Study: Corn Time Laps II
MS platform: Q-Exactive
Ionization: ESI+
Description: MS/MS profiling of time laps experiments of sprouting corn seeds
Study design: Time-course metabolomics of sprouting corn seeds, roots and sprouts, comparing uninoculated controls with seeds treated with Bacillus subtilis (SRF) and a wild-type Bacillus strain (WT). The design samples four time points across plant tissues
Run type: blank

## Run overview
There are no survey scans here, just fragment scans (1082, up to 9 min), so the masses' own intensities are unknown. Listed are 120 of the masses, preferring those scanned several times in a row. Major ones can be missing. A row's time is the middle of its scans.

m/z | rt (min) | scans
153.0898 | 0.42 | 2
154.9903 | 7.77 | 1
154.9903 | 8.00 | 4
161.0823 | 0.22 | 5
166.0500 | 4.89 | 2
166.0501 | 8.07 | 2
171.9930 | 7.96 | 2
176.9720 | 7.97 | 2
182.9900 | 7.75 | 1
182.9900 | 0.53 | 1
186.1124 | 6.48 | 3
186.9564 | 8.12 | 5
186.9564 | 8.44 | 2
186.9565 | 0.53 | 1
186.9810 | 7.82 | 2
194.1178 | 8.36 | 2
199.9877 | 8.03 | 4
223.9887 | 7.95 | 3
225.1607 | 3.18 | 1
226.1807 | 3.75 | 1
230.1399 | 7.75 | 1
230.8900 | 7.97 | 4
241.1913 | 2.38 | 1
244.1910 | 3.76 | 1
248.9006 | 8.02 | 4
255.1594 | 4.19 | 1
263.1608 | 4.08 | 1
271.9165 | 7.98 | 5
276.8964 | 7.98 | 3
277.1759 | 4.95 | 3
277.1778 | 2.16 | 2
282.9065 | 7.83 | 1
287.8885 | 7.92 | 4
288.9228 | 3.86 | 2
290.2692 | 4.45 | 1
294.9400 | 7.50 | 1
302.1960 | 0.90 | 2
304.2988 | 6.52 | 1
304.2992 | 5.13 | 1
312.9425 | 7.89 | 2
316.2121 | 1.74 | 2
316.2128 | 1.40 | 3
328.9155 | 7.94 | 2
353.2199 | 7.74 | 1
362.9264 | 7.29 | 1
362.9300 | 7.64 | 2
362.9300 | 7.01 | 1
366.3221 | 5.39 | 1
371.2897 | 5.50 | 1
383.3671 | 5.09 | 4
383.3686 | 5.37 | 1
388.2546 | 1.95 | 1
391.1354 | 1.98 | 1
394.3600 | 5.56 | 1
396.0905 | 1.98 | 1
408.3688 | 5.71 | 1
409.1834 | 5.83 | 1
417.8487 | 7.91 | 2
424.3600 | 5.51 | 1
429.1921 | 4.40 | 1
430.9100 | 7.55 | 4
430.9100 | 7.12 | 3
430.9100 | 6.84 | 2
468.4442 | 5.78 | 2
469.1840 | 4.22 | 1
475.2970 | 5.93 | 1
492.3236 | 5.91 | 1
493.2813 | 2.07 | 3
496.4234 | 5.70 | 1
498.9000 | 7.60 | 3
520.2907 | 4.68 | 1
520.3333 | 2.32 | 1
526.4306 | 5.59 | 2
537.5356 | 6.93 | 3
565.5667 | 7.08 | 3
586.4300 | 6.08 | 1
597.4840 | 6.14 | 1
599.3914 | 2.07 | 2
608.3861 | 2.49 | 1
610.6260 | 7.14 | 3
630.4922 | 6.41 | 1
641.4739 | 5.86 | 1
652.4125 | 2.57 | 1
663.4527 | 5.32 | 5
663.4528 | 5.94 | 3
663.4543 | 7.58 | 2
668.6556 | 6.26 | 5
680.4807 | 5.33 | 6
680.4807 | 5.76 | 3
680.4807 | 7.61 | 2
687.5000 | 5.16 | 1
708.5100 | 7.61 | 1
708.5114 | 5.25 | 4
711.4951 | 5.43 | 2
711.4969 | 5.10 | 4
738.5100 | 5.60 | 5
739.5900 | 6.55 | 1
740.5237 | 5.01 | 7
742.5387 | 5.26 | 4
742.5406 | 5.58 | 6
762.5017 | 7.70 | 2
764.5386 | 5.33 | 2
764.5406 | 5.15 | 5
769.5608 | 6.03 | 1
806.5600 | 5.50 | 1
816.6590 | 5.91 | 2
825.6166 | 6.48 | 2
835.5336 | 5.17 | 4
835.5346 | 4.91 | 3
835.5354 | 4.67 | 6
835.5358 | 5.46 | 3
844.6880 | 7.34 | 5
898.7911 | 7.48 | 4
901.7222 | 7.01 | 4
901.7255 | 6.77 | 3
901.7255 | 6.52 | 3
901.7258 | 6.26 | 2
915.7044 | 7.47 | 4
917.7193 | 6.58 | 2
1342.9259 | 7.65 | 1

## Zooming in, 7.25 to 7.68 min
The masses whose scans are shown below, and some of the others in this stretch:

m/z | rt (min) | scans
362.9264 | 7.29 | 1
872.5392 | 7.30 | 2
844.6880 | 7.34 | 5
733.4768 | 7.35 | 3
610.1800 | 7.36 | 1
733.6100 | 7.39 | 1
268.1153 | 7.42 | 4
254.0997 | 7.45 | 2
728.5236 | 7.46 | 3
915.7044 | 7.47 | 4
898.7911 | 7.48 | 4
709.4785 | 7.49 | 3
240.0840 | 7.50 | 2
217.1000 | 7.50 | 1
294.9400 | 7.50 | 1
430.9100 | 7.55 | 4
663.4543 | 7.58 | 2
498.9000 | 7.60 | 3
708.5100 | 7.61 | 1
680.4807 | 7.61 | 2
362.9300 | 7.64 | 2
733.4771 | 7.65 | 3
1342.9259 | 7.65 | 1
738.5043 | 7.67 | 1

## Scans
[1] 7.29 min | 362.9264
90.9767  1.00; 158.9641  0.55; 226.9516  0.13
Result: Likely salt cluster ion. Confidence 0.94.

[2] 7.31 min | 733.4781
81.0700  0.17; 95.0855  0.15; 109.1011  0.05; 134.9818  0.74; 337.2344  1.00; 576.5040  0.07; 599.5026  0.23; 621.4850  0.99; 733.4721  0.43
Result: Tentatively CCCCCC=CCC=CCCCCCCCC(=O)OCC(COP(=O)(O)OC)OC(=O)CCCCCCCC=CCC=CCCCCC or a related isomer (C40H71O8P, [M+Na]+). Confidence 0.59.
Peaks:
- 81.0700: C6H9+
- 95.0855: C7H11+
- 109.1011: C8H13+
- 134.9818: CH5NaO4P+
- 337.2344: C18H34NaO4+
- 733.4721: precursor

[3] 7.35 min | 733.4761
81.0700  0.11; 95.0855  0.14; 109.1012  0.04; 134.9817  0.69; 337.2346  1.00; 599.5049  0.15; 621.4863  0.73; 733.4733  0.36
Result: Tentatively CCCCCC=CCC=CCCCCCCCC(=O)OCC(COP(=O)(O)OC)OC(=O)CCCCCCCC=CCC=CCCCCC or a related isomer (C40H71O8P, [M+Na]+). Confidence 0.59.
Peaks:
- 81.0700: C6H9+
- 95.0855: C7H11+
- 109.1012: C8H13+
- 134.9817: CH5NaO4P+
- 337.2346: C18H34NaO4+
- 599.5049: C39H67O4+
- 733.4733: precursor

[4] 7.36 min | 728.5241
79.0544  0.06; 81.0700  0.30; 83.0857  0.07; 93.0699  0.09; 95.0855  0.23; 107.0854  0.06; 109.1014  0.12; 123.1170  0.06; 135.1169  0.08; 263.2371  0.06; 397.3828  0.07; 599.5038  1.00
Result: [M+NH4]+ of C40H71O8P; probably CCCCCC=CCC=CCCCCCCCC(=O)OCC(COP(=O)(O)OC)OC(=O)CCCCCCCC=CCC=CCCCCC or a near isomer. Confidence 0.74. Class: Glycerophospholipids.
Peaks:
- 79.0544: C6H7+
- 81.0700: C6H9+
- 83.0857: C6H11+
- 93.0699: C7H9+
- 95.0855: C7H11+
- 107.0854: C8H11+
- 109.1014: C8H13+
- 123.1170: C9H15+
- 135.1169: C10H15+
- 263.2371: C18H31O+
- 397.3828: C29H49+
- 599.5038: C39H67O4+

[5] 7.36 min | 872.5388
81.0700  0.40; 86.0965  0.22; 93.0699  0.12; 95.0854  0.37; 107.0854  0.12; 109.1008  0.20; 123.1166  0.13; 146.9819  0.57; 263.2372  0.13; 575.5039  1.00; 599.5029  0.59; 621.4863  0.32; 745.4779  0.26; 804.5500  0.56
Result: By mass alone: 123.1166 C9H15+, 109.1008 C8H13+, 107.0854 C8H11+, 95.0854 C7H11+, 93.0699 C7H9+, 86.0965 C5H12N+, 81.0700 C6H9+. Often a marker: 86.0965 (leucine or isoleucine immonium); isomers are possible. Formula: undetermined. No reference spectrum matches.

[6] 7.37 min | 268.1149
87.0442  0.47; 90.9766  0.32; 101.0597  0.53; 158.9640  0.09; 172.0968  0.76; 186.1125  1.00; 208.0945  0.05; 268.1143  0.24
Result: Likely formula C11H19NO5 ([M+Na]+, ion C11H19NNaO5+). Confidence 0.77. Class: Carboxylic acids and derivatives. This ion alone may not settle the call.
Peaks:
- 87.0442: C4H7O2+
- 101.0597: C5H9O2+
- 172.0968: C8H14NO3+ (C3H5NaO2 lost)
- 186.1125: C9H16NO3+ (C2H3NaO2 lost)
- 208.0945: C9H15NNaO3+ (C2H4O2 lost)
- 268.1143: precursor

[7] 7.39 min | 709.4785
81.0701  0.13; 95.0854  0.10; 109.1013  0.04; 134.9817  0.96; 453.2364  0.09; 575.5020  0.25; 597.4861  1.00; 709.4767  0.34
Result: Likely formula C38H71O8P ([M+Na]+, ion C38H71NaO8P+). Confidence 0.99. Class: Glycerophospholipids.
Peaks:
- 81.0701: C6H9+
- 95.0854: C7H11+
- 109.1013: C8H13+
- 134.9817: CH5NaO4P+
- 453.2364: C22H39NaO6P+
- 709.4767: precursor

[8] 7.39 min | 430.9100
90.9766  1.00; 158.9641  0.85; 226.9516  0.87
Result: Likely salt cluster ion. Confidence 0.80.

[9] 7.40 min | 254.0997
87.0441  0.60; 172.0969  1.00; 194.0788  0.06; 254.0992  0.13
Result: Tentatively 2-[acetyl(2-acetyloxyethyl)amino]ethyl acetate, CC(=O)OCCN(CCOC(C)=O)C(C)=O (C10H17NO5, [M+Na]+). Confidence 0.65. Class: Carboxylic acids and derivatives.
Peaks:
- 87.0441: C4H7O2+
- 172.0969: C8H14NO3+ (C2H3NaO2 lost)
- 194.0788: C8H13NNaO3+ (C2H4O2 lost)
- 254.0992: precursor
Possible structures for C10H17NO5 [M+Na]+ (probability):
- 2-[acetyl(2-acetyloxyethyl)amino]ethyl acetate, CC(=O)OCCN(CCOC(C)=O)C(C)=O, p=0.65
- something else, p=0.35

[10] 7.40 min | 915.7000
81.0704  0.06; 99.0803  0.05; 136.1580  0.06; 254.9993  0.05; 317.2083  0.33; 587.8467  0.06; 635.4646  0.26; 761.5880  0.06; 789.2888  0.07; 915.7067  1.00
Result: Ion formula probably C57H96NaO7+.
Peaks:
- 81.0704: C6H9+
- 99.0803: C6H11O+
- 317.2083: C18H30NaO3+
- 915.7067: precursor

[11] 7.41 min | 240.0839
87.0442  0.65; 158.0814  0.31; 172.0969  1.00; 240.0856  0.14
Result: By mass alone: 158.0814 C7H12NO3+, 87.0442 C4H7O2+. Formula candidates: C9H15NNaO5+, score 0.15. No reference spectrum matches.

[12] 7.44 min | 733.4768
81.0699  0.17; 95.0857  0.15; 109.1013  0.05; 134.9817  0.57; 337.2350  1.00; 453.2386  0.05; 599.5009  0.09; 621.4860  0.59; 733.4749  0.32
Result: Tentatively CCCCCC=CCC=CCCCCCCCC(=O)OCC(COP(=O)(O)OC)OC(=O)CCCCCCCC=CCC=CCCCCC or a related isomer (C40H71O8P, [M+Na]+). Confidence 0.59.
Peaks:
- 81.0699: C6H9+
- 95.0857: C7H11+
- 109.1013: C8H13+
- 134.9817: CH5NaO4P+
- 337.2350: C18H34NaO4+
- 733.4749: precursor

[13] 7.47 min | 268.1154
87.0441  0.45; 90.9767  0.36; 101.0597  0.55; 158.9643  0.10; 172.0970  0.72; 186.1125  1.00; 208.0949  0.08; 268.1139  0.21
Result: Likely formula C11H19NO5 ([M+Na]+, ion C11H19NNaO5+). Confidence 0.81. Class: Carboxylic acids and derivatives. This ion alone may not settle the call.
Peaks:
- 87.0441: C4H7O2+
- 101.0597: C5H9O2+
- 172.0970: C8H14NO3+ (C3H5NaO2 lost)
- 186.1125: C9H16NO3+ (C2H3NaO2 lost)
- 208.0949: C9H15NNaO3+ (C2H4O2 lost)
- 268.1139: precursor

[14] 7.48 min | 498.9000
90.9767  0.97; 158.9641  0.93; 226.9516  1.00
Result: Likely salt cluster ion. Confidence 0.96.

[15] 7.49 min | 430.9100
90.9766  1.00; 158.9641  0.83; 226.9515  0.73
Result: Likely salt cluster ion. Confidence 0.80.

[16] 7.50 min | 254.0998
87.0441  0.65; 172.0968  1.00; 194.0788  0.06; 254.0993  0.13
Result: Tentatively 2-[acetyl(2-acetyloxyethyl)amino]ethyl acetate, CC(=O)OCCN(CCOC(C)=O)C(C)=O (C10H17NO5, [M+Na]+). Confidence 0.65. Class: Carboxylic acids and derivatives.
Peaks:
- 87.0441: C4H7O2+
- 172.0968: C8H14NO3+ (C2H3NaO2 lost)
- 194.0788: C8H13NNaO3+ (C2H4O2 lost)
- 254.0993: precursor
Possible structures for C10H17NO5 [M+Na]+ (probability):
- 2-[acetyl(2-acetyloxyethyl)amino]ethyl acetate, CC(=O)OCCN(CCOC(C)=O)C(C)=O, p=0.65
- something else, p=0.35

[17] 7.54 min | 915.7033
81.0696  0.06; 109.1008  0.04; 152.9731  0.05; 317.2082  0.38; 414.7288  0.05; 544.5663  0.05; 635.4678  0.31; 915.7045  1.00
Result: By mass alone: 109.1008 C8H13+, 81.0696 C6H9+. Formula: undetermined. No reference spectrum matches.

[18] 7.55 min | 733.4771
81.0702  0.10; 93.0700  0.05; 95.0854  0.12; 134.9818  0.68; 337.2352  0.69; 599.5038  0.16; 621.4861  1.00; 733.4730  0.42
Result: Ion formula probably C40H71NaO8P+. Confidence 0.76.
Peaks:
- 81.0702: C6H9+
- 93.0700: C7H9+
- 95.0854: C7H11+
- 134.9818: CH5NaO4P+
- 337.2352: C18H34NaO4+
- 733.4730: precursor

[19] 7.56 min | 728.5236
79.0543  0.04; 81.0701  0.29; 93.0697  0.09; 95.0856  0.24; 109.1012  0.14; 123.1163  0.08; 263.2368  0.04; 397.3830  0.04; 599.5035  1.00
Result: [M+NH4]+ of C40H71O8P; probably CCCCCC=CCC=CCCCCCCCC(=O)OCC(COP(=O)(O)OC)OC(=O)CCCCCCCC=CCC=CCCCCC or a near isomer. Confidence 0.74. Class: Glycerophospholipids.
Peaks:
- 79.0543: C6H7+
- 81.0701: C6H9+
- 93.0697: C7H9+
- 95.0856: C7H11+
- 109.1012: C8H13+
- 123.1163: C9H15+
- 263.2368: C18H31O+
- 397.3830: C29H49+
- 599.5035: C39H67O4+

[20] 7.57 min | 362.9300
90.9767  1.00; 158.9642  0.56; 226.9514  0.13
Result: Likely salt cluster ion. Confidence 0.97.

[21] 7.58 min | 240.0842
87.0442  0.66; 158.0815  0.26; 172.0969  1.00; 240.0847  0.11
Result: Ion formula probably C9H15NNaO5+. This ion alone may not settle the call. Confidence 0.90.
Peaks:
- 87.0442: C4H7O2+
- 158.0815: C7H12NO3+ (C2H3NaO2 lost)
- 172.0969: C8H14NO3+ (CHNaO2 lost)
- 240.0847: precursor

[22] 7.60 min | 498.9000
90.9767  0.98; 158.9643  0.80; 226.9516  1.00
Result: Likely salt cluster ion. Confidence 0.96.

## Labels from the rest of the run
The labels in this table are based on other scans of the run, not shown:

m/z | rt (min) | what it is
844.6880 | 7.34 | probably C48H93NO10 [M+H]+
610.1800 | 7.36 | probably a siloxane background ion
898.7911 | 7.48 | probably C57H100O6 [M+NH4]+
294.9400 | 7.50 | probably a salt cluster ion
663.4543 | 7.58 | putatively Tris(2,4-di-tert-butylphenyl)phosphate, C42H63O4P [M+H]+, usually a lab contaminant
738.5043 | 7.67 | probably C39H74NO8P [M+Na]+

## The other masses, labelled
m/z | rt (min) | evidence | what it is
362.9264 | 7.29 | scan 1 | probably a salt cluster ion
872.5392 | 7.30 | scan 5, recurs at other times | unknown (perhaps background, or a peak's tail)
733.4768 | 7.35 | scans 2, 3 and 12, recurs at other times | tentatively CCCCCC=CCC=CCCCCCCCC(=O)OCC(COP(=O)(O)OC)OC(=O)CCCCCCCC=CCC=CCCCCC or an isomer, C40H71O8P [M+Na]+ (perhaps background, or a peak's tail)
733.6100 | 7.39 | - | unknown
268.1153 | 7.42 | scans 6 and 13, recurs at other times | probably C11H19NO5 [M+Na]+ (perhaps background, or a peak's tail)
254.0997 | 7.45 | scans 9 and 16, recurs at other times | tentatively 2-[acetyl(2-acetyloxyethyl)amino]ethyl acetate, C10H17NO5 [M+Na]+, usually a lab contaminant (perhaps background, or a peak's tail)
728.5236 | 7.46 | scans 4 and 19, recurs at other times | likely CCCCCC=CCC=CCCCCCCCC(=O)OCC(COP(=O)(O)OC)OC(=O)CCCCCCCC=CCC=CCCCCC or an isomer, C40H71O8P [M+NH4]+ (perhaps background, or a peak's tail)
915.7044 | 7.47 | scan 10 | tentatively C57H96NaO7+
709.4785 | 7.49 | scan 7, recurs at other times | probably C38H71O8P [M+Na]+ (perhaps background, or a peak's tail)
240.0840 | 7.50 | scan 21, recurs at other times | tentatively C9H15NNaO5+ (perhaps background, or a peak's tail)
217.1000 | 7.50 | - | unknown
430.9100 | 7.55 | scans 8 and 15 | probably a salt cluster ion
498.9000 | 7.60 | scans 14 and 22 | probably a salt cluster ion
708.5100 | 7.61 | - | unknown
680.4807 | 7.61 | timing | probably [M+NH4]+ of the molecule that gives 663.4543 (putatively Tris(2,4-di-tert-butylphenyl)phosphate), usually a lab contaminant
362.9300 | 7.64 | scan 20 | probably a salt cluster ion
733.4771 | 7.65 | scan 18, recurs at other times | tentatively C40H71NaO8P+ (perhaps background, or a peak's tail)
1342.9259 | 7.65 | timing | probably [2M+NH4]+ of the molecule that gives 663.4543 (putatively Tris(2,4-di-tert-butylphenyl)phosphate), usually a lab contaminant

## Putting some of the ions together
- At 7.58 min, 3 masses probably come from one molecule, putatively Tris(2,4-di-tert-butylphenyl)phosphate (C42H63O4P), usually a lab contaminant: 663.4543 [M+H]+, 680.4807 [M+NH4]+ and 1342.9259 [2M+NH4]+.